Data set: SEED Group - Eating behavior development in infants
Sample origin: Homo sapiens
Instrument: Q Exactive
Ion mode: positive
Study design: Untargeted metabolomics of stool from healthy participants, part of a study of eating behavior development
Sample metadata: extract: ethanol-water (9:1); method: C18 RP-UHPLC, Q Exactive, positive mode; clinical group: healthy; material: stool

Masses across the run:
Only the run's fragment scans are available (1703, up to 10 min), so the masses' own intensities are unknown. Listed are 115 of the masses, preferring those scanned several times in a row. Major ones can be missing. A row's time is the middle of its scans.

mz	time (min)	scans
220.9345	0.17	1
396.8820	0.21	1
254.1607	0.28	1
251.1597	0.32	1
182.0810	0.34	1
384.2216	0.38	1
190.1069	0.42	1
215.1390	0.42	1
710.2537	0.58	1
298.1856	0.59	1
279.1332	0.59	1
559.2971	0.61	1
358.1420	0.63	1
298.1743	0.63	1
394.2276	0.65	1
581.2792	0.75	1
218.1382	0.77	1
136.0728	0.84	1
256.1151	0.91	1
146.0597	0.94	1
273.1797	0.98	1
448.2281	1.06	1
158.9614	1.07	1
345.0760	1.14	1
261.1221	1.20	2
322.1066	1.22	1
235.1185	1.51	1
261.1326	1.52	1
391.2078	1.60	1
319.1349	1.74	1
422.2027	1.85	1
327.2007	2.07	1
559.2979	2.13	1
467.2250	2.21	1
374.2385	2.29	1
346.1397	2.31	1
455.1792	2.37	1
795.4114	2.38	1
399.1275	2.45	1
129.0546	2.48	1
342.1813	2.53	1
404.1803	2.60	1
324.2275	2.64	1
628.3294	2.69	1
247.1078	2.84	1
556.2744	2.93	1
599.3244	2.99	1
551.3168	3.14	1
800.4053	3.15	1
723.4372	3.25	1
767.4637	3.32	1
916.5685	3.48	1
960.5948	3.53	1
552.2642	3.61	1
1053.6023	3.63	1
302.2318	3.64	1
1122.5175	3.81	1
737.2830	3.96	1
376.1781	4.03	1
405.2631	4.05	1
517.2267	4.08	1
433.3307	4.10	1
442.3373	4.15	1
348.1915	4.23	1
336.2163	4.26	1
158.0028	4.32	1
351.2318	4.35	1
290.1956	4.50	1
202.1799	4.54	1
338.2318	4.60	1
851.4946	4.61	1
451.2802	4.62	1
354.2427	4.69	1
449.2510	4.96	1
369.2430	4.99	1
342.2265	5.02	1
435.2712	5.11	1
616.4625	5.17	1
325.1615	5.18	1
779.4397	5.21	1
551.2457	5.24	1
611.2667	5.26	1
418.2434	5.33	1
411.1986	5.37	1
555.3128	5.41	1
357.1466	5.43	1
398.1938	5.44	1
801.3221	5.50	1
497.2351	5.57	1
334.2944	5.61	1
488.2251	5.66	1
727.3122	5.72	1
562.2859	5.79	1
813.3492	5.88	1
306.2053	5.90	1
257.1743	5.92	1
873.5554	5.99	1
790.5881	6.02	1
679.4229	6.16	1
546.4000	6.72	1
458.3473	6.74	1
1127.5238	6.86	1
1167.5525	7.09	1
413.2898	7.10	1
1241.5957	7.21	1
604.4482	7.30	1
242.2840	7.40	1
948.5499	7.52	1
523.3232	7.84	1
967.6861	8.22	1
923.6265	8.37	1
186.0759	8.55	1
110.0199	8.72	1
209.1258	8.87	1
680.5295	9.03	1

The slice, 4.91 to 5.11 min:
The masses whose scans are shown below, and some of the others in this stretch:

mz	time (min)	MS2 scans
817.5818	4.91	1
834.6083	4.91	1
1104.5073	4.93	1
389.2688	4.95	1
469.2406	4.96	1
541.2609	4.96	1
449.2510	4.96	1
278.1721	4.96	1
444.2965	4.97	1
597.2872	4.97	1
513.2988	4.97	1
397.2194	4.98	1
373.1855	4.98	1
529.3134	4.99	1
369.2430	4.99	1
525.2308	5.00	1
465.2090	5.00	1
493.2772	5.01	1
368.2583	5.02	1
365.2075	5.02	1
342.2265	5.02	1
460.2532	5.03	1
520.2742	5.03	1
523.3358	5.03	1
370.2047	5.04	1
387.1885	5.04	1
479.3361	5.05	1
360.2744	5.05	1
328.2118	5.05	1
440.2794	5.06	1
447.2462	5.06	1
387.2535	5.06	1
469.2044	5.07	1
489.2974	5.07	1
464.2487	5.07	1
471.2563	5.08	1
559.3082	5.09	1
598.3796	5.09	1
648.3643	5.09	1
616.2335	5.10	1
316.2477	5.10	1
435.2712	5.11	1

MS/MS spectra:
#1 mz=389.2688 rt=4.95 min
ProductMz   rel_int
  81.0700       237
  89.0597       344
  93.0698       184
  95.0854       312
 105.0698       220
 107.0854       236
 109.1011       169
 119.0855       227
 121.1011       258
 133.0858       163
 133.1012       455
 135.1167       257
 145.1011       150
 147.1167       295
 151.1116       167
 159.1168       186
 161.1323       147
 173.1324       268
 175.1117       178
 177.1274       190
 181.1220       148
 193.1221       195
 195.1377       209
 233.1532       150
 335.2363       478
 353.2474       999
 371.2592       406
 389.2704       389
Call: The ion is C24H37O4+.
Peak assignments:
  81.0700: C6H9+
  93.0698: C7H9+
  95.0854: C7H11+
  105.0698: C8H9+
  107.0854: C8H11+
  109.1011: C8H13+
  119.0855: C9H11+
  121.1011: C9H13+
  135.1167: C10H15+
  145.1011: C11H13+
  147.1167: C11H15+
  151.1116: C10H15O+
  159.1168: C12H15+
  161.1323: C12H17+
  173.1324: C13H17+
  175.1117: C12H15O+
  177.1274: C12H17O+
  181.1220: C11H17O2+
  193.1221: C12H17O2+
  195.1377: C12H19O2+
  233.1532: C15H21O2+
  335.2363: C24H31O+ loss of 3 H2O
  353.2474: C24H33O2+ loss of 2 H2O
  371.2592: C24H35O3+ loss of H2O
  389.2704: precursor

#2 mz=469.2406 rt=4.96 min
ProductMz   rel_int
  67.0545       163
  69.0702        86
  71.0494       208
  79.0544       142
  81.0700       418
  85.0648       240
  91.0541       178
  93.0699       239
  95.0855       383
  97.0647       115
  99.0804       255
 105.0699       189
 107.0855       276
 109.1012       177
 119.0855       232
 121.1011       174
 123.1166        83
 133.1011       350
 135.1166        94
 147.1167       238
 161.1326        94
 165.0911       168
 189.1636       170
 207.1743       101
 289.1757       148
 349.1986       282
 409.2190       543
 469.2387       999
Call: Losses from the precursor: C2H4O2 to 409.2190. Fragments with one fitting formula: 161.1326 C12H17+, 147.1167 C11H15+, 135.1166 C10H15+, 123.1166 C9H15+, 121.1011 C9H13+, 119.0855 C9H11+, 109.1012 C8H13+, 107.0855 C8H11+, 105.0699 C8H9+, 99.0804 C6H11O+, 97.0647 C6H9O+, 95.0855 C7H11+, 93.0699 C7H9+, 91.0541 C7H7+, 85.0648 C5H9O+, 81.0700 C6H9+, 79.0544 C6H7+, 71.0494 C4H7O+, 69.0702 C5H9+, 67.0545 C5H7+. Possible markers: 91.0541 (benzyl or tropylium). Formula: undetermined. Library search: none.

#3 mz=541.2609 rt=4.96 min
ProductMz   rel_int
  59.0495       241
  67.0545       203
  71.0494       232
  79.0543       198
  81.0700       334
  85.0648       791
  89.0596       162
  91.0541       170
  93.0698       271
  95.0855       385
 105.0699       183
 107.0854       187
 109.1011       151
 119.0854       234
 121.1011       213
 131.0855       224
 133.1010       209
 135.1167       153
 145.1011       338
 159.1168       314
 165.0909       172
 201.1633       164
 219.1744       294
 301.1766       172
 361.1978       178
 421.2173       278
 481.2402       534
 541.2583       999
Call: Losses from the precursor: C2H4O2 to 481.2402, C6H12O6 to 361.1978. Fragments with one fitting formula: 159.1168 C12H15+, 145.1011 C11H13+, 135.1167 C10H15+, 131.0855 C10H11+, 121.1011 C9H13+, 119.0854 C9H11+, 109.1011 C8H13+, 107.0854 C8H11+, 105.0699 C8H9+, 95.0855 C7H11+, 93.0698 C7H9+, 91.0541 C7H7+, 89.0596 C4H9O2+, 85.0648 C5H9O+, 81.0700 C6H9+, 79.0543 C6H7+, 71.0494 C4H7O+, 67.0545 C5H7+, 59.0495 C3H7O+. Possible markers: 91.0541 (benzyl or tropylium), 89.0596 (polyethylene glycol unit). Candidate ion formulas, none certain: C22H41N2O13+, score 0.14. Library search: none.

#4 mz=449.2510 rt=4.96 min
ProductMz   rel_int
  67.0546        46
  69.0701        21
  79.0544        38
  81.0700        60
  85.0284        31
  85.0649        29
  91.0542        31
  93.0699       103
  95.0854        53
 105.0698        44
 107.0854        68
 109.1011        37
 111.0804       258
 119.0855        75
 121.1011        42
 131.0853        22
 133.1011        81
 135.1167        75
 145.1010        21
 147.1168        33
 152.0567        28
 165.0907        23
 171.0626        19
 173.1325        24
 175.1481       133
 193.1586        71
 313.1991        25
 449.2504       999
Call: C23H38NaO7+; most likely C23H38O7 as [M+Na]+. No structure assigned. Another ion of the same compound would help confirm this.
Peak assignments:
  67.0546: C5H7+
  69.0701: C5H9+
  79.0544: C6H7+
  81.0700: C6H9+
  85.0284: C4H5O2+
  85.0649: C5H9O+
  91.0542: C7H7+
  93.0699: C7H9+
  95.0854: C7H11+
  105.0698: C8H9+
  107.0854: C8H11+
  109.1011: C8H13+
  111.0804: C7H11O+
  119.0855: C9H11+
  121.1011: C9H13+
  131.0853: C10H11+
  135.1167: C10H15+
  145.1010: C11H13+
  147.1168: C11H15+
  165.0907: C10H13O2+
  171.0626: C6H12NaO4+
  173.1325: C13H17+
  175.1481: C13H19+
  193.1586: C13H21O+
  313.1991: C15H30NaO5+
  449.2504: precursor

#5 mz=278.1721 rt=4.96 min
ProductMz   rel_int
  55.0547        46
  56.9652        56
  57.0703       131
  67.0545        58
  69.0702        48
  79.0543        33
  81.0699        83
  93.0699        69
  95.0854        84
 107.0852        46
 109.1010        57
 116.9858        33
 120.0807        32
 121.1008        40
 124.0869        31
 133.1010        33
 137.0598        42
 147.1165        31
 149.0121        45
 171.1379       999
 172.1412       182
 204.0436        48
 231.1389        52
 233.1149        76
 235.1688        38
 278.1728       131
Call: Ion formula probably C14H25NNaO3+. Another ion of the same compound would help confirm this.
Peak assignments:
  55.0547: C4H7+
  57.0703: C4H9+
  67.0545: C5H7+
  69.0702: C5H9+
  81.0699: C6H9+
  93.0699: C7H9+
  95.0854: C7H11+
  107.0852: C8H11+
  109.1010: C8H13+
  137.0598: C8H9O2+
  171.1379: C10H19O2+
  233.1149: C12H18NaO3+ loss of C2H7N
  278.1728: precursor

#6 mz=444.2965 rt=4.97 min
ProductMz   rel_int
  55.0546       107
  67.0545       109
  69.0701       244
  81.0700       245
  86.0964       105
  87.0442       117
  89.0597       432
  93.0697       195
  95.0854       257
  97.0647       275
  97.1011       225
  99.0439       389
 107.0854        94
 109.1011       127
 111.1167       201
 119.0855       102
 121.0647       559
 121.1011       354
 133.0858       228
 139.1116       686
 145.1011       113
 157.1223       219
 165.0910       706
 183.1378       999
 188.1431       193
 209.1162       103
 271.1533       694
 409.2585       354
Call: Comes out with scan 4, and together they fit one molecule, C23H38O7, as [M+Na]+ there and [M+NH4]+ here. That would make the ion C23H42NO7+.
Peak assignments:
  55.0546: C4H7+
  67.0545: C5H7+
  69.0701: C5H9+
  81.0700: C6H9+
  87.0442: C4H7O2+
  89.0597: C4H9O2+
  93.0697: C7H9+
  95.0854: C7H11+
  97.0647: C6H9O+
  97.1011: C7H13+
  99.0439: C5H7O2+
  107.0854: C8H11+
  109.1011: C8H13+
  111.1167: C8H15+
  119.0855: C9H11+
  121.0647: C8H9O+
  121.1011: C9H13+
  139.1116: C9H15O+
  145.1011: C11H13+
  157.1223: C9H17O2+
  165.0910: C10H13O2+
  183.1378: C11H19O2+
  188.1431: C13H18N+
  209.1162: C12H17O3+
  271.1533: C14H23O5+
  409.2585: C23H37O6+ loss of H2O + NH3

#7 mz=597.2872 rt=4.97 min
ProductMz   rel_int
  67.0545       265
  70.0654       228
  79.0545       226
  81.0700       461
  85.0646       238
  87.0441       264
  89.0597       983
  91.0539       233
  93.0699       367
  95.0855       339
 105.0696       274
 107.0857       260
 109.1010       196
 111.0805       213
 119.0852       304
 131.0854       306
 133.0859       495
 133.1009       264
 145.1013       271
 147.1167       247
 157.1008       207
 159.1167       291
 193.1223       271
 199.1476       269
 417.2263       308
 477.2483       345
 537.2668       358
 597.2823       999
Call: Losses from the precursor: C2H4O2 to 537.2668. Fragments with one fitting formula: 159.1167 C12H15+, 157.1008 C12H13+, 147.1167 C11H15+, 145.1013 C11H13+, 131.0854 C10H11+, 119.0852 C9H11+, 111.0805 C7H11O+, 109.1010 C8H13+, 107.0857 C8H11+, 105.0696 C8H9+, 95.0855 C7H11+, 93.0699 C7H9+, 91.0539 C7H7+, 89.0597 C4H9O2+, 87.0441 C4H7O2+, 85.0646 C5H9O+, 81.0700 C6H9+, 79.0545 C6H7+, 70.0654 C4H8N+, 67.0545 C5H7+. Possible markers: 91.0539 (benzyl or tropylium), 89.0597 (polyethylene glycol unit), 70.0654 (proline immonium). Formula: undetermined. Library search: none.

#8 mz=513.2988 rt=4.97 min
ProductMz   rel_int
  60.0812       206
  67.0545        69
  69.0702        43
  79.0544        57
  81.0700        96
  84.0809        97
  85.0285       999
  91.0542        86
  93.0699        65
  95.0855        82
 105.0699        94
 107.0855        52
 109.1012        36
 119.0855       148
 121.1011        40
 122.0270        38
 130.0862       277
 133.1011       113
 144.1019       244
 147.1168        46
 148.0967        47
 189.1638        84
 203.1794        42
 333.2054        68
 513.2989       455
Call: Candidate ion formulas, none certain: C26H45N2O6S+, score 0.60. Under C26H45N2O6S+: peaks explained: 333.2054 C20H29O4+, 203.1794 C15H23+, 189.1638 C14H21+, 148.0967 C6H14NO3+, 147.1168 C11H15+, 144.1019 C7H14NO2+, 130.0862 C6H12NO2+, 121.1011 C9H13+, 119.0855 C9H11+, 107.0855 C8H11+, 105.0699 C8H9+, 95.0855 C7H11+, 93.0699 C7H9+, 91.0542 C7H7+, 85.0285 C4H5O2+, 84.0809 C5H10N+, 81.0700 C6H9+, 79.0544 C6H7+, 69.0702 C5H9+, 67.0545 C5H7+, 60.0812 C3H10N+. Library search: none.

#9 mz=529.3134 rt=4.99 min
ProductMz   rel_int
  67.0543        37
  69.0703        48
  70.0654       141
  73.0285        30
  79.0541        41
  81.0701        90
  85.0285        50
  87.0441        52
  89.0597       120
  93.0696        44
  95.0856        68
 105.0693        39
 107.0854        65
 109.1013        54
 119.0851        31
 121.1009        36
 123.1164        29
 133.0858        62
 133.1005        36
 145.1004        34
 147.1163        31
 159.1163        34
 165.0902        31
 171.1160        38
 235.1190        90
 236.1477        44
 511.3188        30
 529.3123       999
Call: Fragments with one fitting formula: 159.1163 C12H15+, 147.1163 C11H15+, 145.1004 C11H13+, 123.1164 C9H15+, 121.1009 C9H13+, 119.0851 C9H11+, 109.1013 C8H13+, 107.0854 C8H11+, 105.0693 C8H9+, 95.0856 C7H11+, 93.0696 C7H9+, 89.0597 C4H9O2+, 87.0441 C4H7O2+, 85.0285 C4H5O2+, 81.0701 C6H9+, 79.0541 C6H7+, 73.0285 C3H5O2+, 70.0654 C4H8N+, 69.0703 C5H9+, 67.0543 C5H7+. Possible markers: 89.0597 (polyethylene glycol unit), 70.0654 (proline immonium). Formula: undetermined. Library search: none.

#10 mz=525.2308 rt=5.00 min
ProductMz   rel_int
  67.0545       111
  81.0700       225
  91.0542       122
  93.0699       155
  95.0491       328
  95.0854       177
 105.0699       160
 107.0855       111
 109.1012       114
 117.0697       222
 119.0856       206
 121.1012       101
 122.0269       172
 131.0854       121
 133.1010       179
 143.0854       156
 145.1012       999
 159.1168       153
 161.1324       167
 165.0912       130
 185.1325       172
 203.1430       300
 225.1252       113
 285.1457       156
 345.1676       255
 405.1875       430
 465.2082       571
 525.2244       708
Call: Losses from the precursor: C6H12O6 to 345.1676. Fragments with one fitting formula: 165.0912 C10H13O2+, 161.1324 C12H17+, 159.1168 C12H15+, 145.1012 C11H13+, 143.0854 C11H11+, 131.0854 C10H11+, 121.1012 C9H13+, 119.0856 C9H11+, 117.0697 C9H9+, 109.1012 C8H13+, 107.0855 C8H11+, 105.0699 C8H9+, 95.0854 C7H11+, 95.0491 C6H7O+, 93.0699 C7H9+, 91.0542 C7H7+, 81.0700 C6H9+, 67.0545 C5H7+. Candidate ion formulas, none certain: C24H38NaO11+, score 0.35. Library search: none.

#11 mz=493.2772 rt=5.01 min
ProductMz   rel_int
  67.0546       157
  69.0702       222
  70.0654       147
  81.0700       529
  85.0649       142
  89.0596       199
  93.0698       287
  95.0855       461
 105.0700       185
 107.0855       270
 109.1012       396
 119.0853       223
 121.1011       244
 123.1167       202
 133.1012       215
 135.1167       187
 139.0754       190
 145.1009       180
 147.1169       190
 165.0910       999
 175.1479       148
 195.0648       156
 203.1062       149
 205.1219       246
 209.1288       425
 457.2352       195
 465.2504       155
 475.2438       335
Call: Fragments with one fitting formula: 147.1169 C11H15+, 145.1009 C11H13+, 135.1167 C10H15+, 123.1167 C9H15+, 121.1011 C9H13+, 119.0853 C9H11+, 109.1012 C8H13+, 107.0855 C8H11+, 105.0700 C8H9+, 95.0855 C7H11+, 93.0698 C7H9+, 89.0596 C4H9O2+, 85.0649 C5H9O+, 81.0700 C6H9+, 70.0654 C4H8N+, 69.0702 C5H9+, 67.0546 C5H7+. Possible markers: 89.0596 (polyethylene glycol unit). Formula: undetermined. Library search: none.

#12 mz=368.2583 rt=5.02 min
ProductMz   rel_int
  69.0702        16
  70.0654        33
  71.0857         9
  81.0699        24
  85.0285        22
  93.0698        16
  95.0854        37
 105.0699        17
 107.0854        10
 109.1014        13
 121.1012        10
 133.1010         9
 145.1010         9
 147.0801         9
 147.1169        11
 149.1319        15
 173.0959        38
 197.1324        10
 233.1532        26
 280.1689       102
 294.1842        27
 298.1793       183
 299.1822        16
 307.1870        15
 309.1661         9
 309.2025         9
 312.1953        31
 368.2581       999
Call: Ion formula probably C24H34NO2+.
Peak assignments:
  69.0702: C5H9+
  70.0654: C4H8N+
  71.0857: C5H11+
  81.0699: C6H9+
  85.0285: C4H5O2+
  93.0698: C7H9+
  95.0854: C7H11+
  105.0699: C8H9+
  107.0854: C8H11+
  109.1014: C8H13+
  121.1012: C9H13+
  145.1010: C11H13+
  147.0801: C10H11O+
  147.1169: C11H15+
  149.1319: C11H17+
  173.0959: C12H13O+
  197.1324: C15H17+
  233.1532: C15H21O2+
  280.1689: C19H22NO+ loss of C5H12O
  294.1842: C20H24NO+ loss of C4H10O
  298.1793: C19H24NO2+ loss of C5H10
  312.1953: C20H26NO2+ loss of C4H8
  368.2581: precursor

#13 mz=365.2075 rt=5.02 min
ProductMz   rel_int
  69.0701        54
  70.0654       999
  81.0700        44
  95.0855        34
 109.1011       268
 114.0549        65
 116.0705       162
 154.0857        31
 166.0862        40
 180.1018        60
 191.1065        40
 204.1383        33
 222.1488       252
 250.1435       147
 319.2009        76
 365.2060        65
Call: C19H29N2O5+; most likely C19H28N2O5 as [M+H]+. No structure assigned.
Peak assignments:
  69.0701: C5H9+
  70.0654: C4H8N+
  81.0700: C6H9+
  109.1011: C8H13+
  114.0549: C5H8NO2+
  116.0705: C5H10NO2+
  180.1018: C10H14NO2+
  222.1488: C13H20NO2+
  250.1435: C14H20NO3+
  319.2009: C18H27N2O3+ loss of CH2O2
  365.2060: precursor

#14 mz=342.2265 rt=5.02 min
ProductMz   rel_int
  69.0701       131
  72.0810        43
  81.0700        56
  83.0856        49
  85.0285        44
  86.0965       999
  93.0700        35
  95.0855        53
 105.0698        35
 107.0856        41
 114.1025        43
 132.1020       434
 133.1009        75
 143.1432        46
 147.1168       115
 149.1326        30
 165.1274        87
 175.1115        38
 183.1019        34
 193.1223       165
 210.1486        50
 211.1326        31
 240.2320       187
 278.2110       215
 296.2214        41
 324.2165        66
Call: C18H32NO5+; most likely C18H31NO5 as [M+H]+. No structure assigned. Likely class: Carboxylic acids and derivatives.
Peak assignments:
  69.0701: C5H9+
  72.0810: C4H10N+
  81.0700: C6H9+
  83.0856: C6H11+
  85.0285: C4H5O2+
  86.0965: C5H12N+
  95.0855: C7H11+
  107.0856: C8H11+
  132.1020: C6H14NO2+
  143.1432: C9H19O+
  147.1168: C11H15+
  165.1274: C11H17O+
  193.1223: C12H17O2+
  210.1486: C12H20NO2+
  240.2320: C15H30NO+
  278.2110: C17H28NO2+ loss of CH2O2 + H2O
  296.2214: C17H30NO3+ loss of CH2O2
  324.2165: C18H30NO4+ loss of H2O

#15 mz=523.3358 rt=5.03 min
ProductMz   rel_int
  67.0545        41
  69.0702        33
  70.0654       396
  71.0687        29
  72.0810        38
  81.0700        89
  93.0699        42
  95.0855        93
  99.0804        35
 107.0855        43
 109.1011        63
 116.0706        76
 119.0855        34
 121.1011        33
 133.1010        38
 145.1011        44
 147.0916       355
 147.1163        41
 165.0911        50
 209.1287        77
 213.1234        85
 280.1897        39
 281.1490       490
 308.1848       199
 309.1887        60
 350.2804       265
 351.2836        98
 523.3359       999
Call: Fragments with one fitting formula: 147.1163 C11H15+, 147.0916 C9H11N2+, 145.1011 C11H13+, 121.1011 C9H13+, 119.0855 C9H11+, 116.0706 C5H10NO2+, 109.1011 C8H13+, 107.0855 C8H11+, 99.0804 C6H11O+, 95.0855 C7H11+, 93.0699 C7H9+, 81.0700 C6H9+, 72.0810 C4H10N+, 70.0654 C4H8N+, 69.0702 C5H9+, 67.0545 C5H7+. Possible markers: 70.0654 (proline immonium). Candidate ion formulas, none certain: C28H47N2O7+, score 0.09. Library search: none.

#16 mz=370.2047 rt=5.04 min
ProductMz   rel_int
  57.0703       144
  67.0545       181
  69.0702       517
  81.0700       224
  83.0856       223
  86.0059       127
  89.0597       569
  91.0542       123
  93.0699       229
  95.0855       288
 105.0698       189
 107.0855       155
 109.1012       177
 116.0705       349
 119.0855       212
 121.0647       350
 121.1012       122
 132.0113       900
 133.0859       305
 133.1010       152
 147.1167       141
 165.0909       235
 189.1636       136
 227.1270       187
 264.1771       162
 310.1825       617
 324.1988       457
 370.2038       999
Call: Ion formula probably C19H32NO4S+. A better scan would help confirm this.
Peak assignments:
  57.0703: C4H9+
  67.0545: C5H7+
  69.0702: C5H9+
  81.0700: C6H9+
  83.0856: C6H11+
  86.0059: C3H4NS+
  91.0542: C7H7+
  93.0699: C7H9+
  95.0855: C7H11+
  105.0698: C8H9+
  107.0855: C8H11+
  109.1012: C8H13+
  116.0705: C5H10NO2+
  119.0855: C9H11+
  121.0647: C8H9O+
  121.1012: C9H13+
  132.0113: C4H6NO2S+
  147.1167: C11H15+
  165.0909: C10H13O2+
  189.1636: C14H21+
  227.1270: C12H19O4+
  264.1771: C16H26NS+
  310.1825: C17H28NO2S+ loss of C2H4O2
  324.1988: C18H30NO2S+ loss of CH2O2
  370.2038: precursor

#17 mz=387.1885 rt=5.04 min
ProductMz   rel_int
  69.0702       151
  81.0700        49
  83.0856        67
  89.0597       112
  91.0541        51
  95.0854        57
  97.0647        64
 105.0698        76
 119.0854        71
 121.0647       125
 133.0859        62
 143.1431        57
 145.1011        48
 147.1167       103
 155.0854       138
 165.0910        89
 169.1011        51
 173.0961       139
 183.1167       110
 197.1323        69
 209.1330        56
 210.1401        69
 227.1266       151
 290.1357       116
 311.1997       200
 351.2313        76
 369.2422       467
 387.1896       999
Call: Comes out with scan 13, and together they fit one molecule, C19H28N2O5, as [M+H]+ there and [M+Na]+ here. The ion is then C19H28N2NaO5+.
Peak assignments:
  69.0702: C5H9+
  81.0700: C6H9+
  83.0856: C6H11+
  91.0541: C7H7+
  95.0854: C7H11+
  97.0647: C6H9O+
  105.0698: C8H9+
  119.0854: C9H11+
  121.0647: C8H9O+
  143.1431: C9H19O+
  145.1011: C11H13+
  147.1167: C11H15+
  155.0854: C12H11+
  165.0910: C10H13O2+
  169.1011: C13H13+
  173.0961: C12H13O+
  183.1167: C14H15+
  197.1323: C15H17+
  209.1330: C16H17+
  210.1401: C16H18+•
  290.1357: C14H21NNaO4+ loss of C5H7NO
  387.1896: precursor

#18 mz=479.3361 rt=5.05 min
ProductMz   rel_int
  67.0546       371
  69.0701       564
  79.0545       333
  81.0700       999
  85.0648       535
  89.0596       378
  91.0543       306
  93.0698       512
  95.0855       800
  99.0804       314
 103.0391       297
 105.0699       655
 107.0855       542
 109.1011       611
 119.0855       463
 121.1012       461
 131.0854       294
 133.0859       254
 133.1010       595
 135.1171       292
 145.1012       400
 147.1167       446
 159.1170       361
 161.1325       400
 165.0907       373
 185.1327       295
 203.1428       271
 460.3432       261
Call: C28H47O6+; most likely C28H46O6 as [M+H]+. No structure assigned.
Peak assignments:
  67.0546: C5H7+
  69.0701: C5H9+
  79.0545: C6H7+
  81.0700: C6H9+
  85.0648: C5H9O+
  91.0543: C7H7+
  93.0698: C7H9+
  95.0855: C7H11+
  99.0804: C6H11O+
  103.0391: C4H7O3+
  105.0699: C8H9+
  107.0855: C8H11+
  109.1011: C8H13+
  119.0855: C9H11+
  121.1012: C9H13+
  131.0854: C10H11+
  135.1171: C10H15+
  145.1012: C11H13+
  147.1167: C11H15+
  159.1170: C12H15+
  161.1325: C12H17+
  165.0907: C10H13O2+
  185.1327: C14H17+
  203.1428: C14H19O+

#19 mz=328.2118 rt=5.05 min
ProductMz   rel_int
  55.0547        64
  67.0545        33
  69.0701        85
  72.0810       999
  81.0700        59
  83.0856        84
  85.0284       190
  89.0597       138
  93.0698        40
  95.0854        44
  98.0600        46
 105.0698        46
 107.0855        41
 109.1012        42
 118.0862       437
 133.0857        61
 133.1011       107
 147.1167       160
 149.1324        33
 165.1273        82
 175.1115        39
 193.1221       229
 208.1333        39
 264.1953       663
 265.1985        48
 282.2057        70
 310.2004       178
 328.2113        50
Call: The ion is C17H30NO5+.
Peak assignments:
  55.0547: C4H7+
  69.0701: C5H9+
  72.0810: C4H10N+
  81.0700: C6H9+
  83.0856: C6H11+
  85.0284: C4H5O2+
  95.0854: C7H11+
  98.0600: C5H8NO+
  105.0698: C8H9+
  107.0855: C8H11+
  109.1012: C8H13+
  118.0862: C5H12NO2+
  147.1167: C11H15+
  165.1273: C11H17O+
  193.1221: C12H17O2+
  264.1953: C16H26NO2+ loss of CH2O2 + H2O
  282.2057: C16H28NO3+ loss of CH2O2
  310.2004: C17H28NO4+ loss of H2O
  328.2113: precursor

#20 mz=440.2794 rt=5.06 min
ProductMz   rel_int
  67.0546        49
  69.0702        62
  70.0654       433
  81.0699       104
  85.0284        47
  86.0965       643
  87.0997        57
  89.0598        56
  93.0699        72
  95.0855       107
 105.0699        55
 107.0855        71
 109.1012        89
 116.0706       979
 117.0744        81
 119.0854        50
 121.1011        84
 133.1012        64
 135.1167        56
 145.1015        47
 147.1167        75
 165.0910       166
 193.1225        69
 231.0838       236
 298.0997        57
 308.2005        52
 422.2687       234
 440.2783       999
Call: Ion formula probably C27H38NO4+. A better scan would help confirm this.
Peak assignments:
  67.0546: C5H7+
  69.0702: C5H9+
  70.0654: C4H8N+
  81.0699: C6H9+
  85.0284: C4H5O2+
  86.0965: C5H12N+
  93.0699: C7H9+
  95.0855: C7H11+
  105.0699: C8H9+
  107.0855: C8H11+
  109.1012: C8H13+
  116.0706: C5H10NO2+
  119.0854: C9H11+
  121.1011: C9H13+
  135.1167: C10H15+
  145.1015: C11H13+
  147.1167: C11H15+
  165.0910: C10H13O2+
  193.1225: C12H17O2+
  308.2005: C21H26NO+
  422.2687: C27H36NO3+ loss of H2O
  440.2783: precursor

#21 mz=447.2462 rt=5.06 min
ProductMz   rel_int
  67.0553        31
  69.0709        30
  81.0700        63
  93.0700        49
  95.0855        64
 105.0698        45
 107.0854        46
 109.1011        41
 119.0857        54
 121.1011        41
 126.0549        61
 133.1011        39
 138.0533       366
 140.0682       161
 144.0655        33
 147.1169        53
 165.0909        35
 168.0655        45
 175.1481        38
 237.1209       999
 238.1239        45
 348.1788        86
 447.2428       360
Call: Ion formula probably C22H36N2NaO6+. Another ion of the same compound would help confirm this.
Peak assignments:
  81.0700: C6H9+
  93.0700: C7H9+
  95.0855: C7H11+
  105.0698: C8H9+
  107.0854: C8H11+
  109.1011: C8H13+
  119.0857: C9H11+
  121.1011: C9H13+
  126.0549: C6H8NO2+
  138.0533: C5H9NNaO2+
  140.0682: C5H11NNaO2+
  147.1169: C11H15+
  168.0655: C8H10NO3+
  237.1209: C10H18N2NaO3+
  348.1788: C17H27NNaO5+ loss of C5H9NO
  447.2428: precursor

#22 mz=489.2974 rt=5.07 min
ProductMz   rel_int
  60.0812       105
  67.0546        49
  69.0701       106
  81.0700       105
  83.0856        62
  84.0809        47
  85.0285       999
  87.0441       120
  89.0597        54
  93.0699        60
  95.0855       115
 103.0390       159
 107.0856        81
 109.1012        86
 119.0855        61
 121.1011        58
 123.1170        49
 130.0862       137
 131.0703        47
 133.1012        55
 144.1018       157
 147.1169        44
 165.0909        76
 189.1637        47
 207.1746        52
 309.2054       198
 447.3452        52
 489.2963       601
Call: Fragments with one fitting formula: 144.1018 C7H14NO2+, 130.0862 C6H12NO2+, 121.1011 C9H13+, 119.0855 C9H11+, 109.1012 C8H13+, 107.0856 C8H11+, 103.0390 C4H7O3+, 95.0855 C7H11+, 93.0699 C7H9+, 89.0597 C4H9O2+, 87.0441 C4H7O2+, 85.0285 C4H5O2+, 83.0856 C6H11+, 81.0700 C6H9+, 69.0701 C5H9+, 60.0812 C3H10N+. Possible markers: 85.0285 (the acylcarnitine marker). Formula: undetermined. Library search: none.

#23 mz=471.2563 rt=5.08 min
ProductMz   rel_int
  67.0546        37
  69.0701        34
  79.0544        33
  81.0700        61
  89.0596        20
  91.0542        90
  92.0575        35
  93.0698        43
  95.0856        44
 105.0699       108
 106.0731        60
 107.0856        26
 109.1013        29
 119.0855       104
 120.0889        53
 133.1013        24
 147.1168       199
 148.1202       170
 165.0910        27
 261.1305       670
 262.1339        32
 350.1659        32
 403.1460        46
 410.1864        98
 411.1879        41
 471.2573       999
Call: Ion formula probably C22H40NaO9+. Another ion of the same compound would help confirm this.
Peak assignments:
  67.0546: C5H7+
  69.0701: C5H9+
  79.0544: C6H7+
  81.0700: C6H9+
  91.0542: C7H7+
  93.0698: C7H9+
  95.0856: C7H11+
  105.0699: C8H9+
  109.1013: C8H13+
  119.0855: C9H11+
  147.1168: C11H15+
  261.1305: C10H22NaO6+
  471.2573: precursor

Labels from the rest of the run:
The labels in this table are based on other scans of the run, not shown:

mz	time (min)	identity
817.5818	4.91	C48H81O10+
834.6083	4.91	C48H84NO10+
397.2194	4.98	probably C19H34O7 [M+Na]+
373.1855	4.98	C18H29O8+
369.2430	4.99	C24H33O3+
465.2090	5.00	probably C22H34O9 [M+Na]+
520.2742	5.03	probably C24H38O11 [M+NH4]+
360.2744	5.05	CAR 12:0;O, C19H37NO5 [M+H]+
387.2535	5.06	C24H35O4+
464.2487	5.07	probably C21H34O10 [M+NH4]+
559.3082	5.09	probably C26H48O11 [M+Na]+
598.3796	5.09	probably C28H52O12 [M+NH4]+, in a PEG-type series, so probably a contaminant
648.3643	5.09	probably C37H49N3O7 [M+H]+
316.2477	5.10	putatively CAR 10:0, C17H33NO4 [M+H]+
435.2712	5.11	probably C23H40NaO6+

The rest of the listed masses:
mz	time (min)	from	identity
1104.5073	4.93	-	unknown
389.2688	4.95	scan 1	C24H37O4+
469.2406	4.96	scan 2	unknown
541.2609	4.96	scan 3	unknown
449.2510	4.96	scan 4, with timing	probably [M+Na]+ of the molecule that gives 444.2965 (C23H38O7)
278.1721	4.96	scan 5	tentatively C14H25NNaO3+
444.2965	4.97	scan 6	probably C23H38O7 [M+NH4]+
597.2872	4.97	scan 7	unknown
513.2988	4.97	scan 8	unknown
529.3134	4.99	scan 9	unknown
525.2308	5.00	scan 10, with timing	probably [M+Na]+ of the molecule that gives 520.2742 (C24H38O11)
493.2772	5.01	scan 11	unknown
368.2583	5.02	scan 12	tentatively C24H34NO2+
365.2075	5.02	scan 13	probably C19H28N2O5 [M+H]+
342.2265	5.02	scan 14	probably C18H31NO5 [M+H]+
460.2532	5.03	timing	probably [M+NH4]+ of the molecule that gives 465.2090 (C22H34O9)
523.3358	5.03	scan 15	unknown
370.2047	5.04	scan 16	tentatively C19H32NO4S+
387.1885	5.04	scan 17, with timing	probably [M+Na]+ of the molecule that gives 365.2075 (C19H28N2O5)
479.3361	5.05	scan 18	probably C28H46O6 [M+H]+
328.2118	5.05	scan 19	C17H30NO5+
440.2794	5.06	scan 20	tentatively C27H38NO4+
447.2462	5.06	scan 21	tentatively C22H36N2NaO6+
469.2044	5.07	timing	probably [M+Na]+ of the molecule that gives 464.2487 (C21H34O10)
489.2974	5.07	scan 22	unknown
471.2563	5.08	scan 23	tentatively C22H40NaO9+
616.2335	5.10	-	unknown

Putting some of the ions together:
- At 4.97 min, 2 masses probably come from one molecule, C23H38O7: 444.2965 [M+NH4]+ and 449.2510 [M+Na]+.
- At 5.00 min, 2 masses probably come from one molecule, C22H34O9: 465.2090 [M+Na]+ and 460.2532 [M+NH4]+.
- At 5.02 min, 2 masses probably come from one molecule, C19H28N2O5: 365.2075 [M+H]+ and 387.1885 [M+Na]+.
- At 5.03 min, 2 masses probably come from one molecule, C24H38O11: 520.2742 [M+NH4]+ and 525.2308 [M+Na]+.
- At 5.07 min, 2 masses probably come from one molecule, C21H34O10: 464.2487 [M+NH4]+ and 469.2044 [M+Na]+.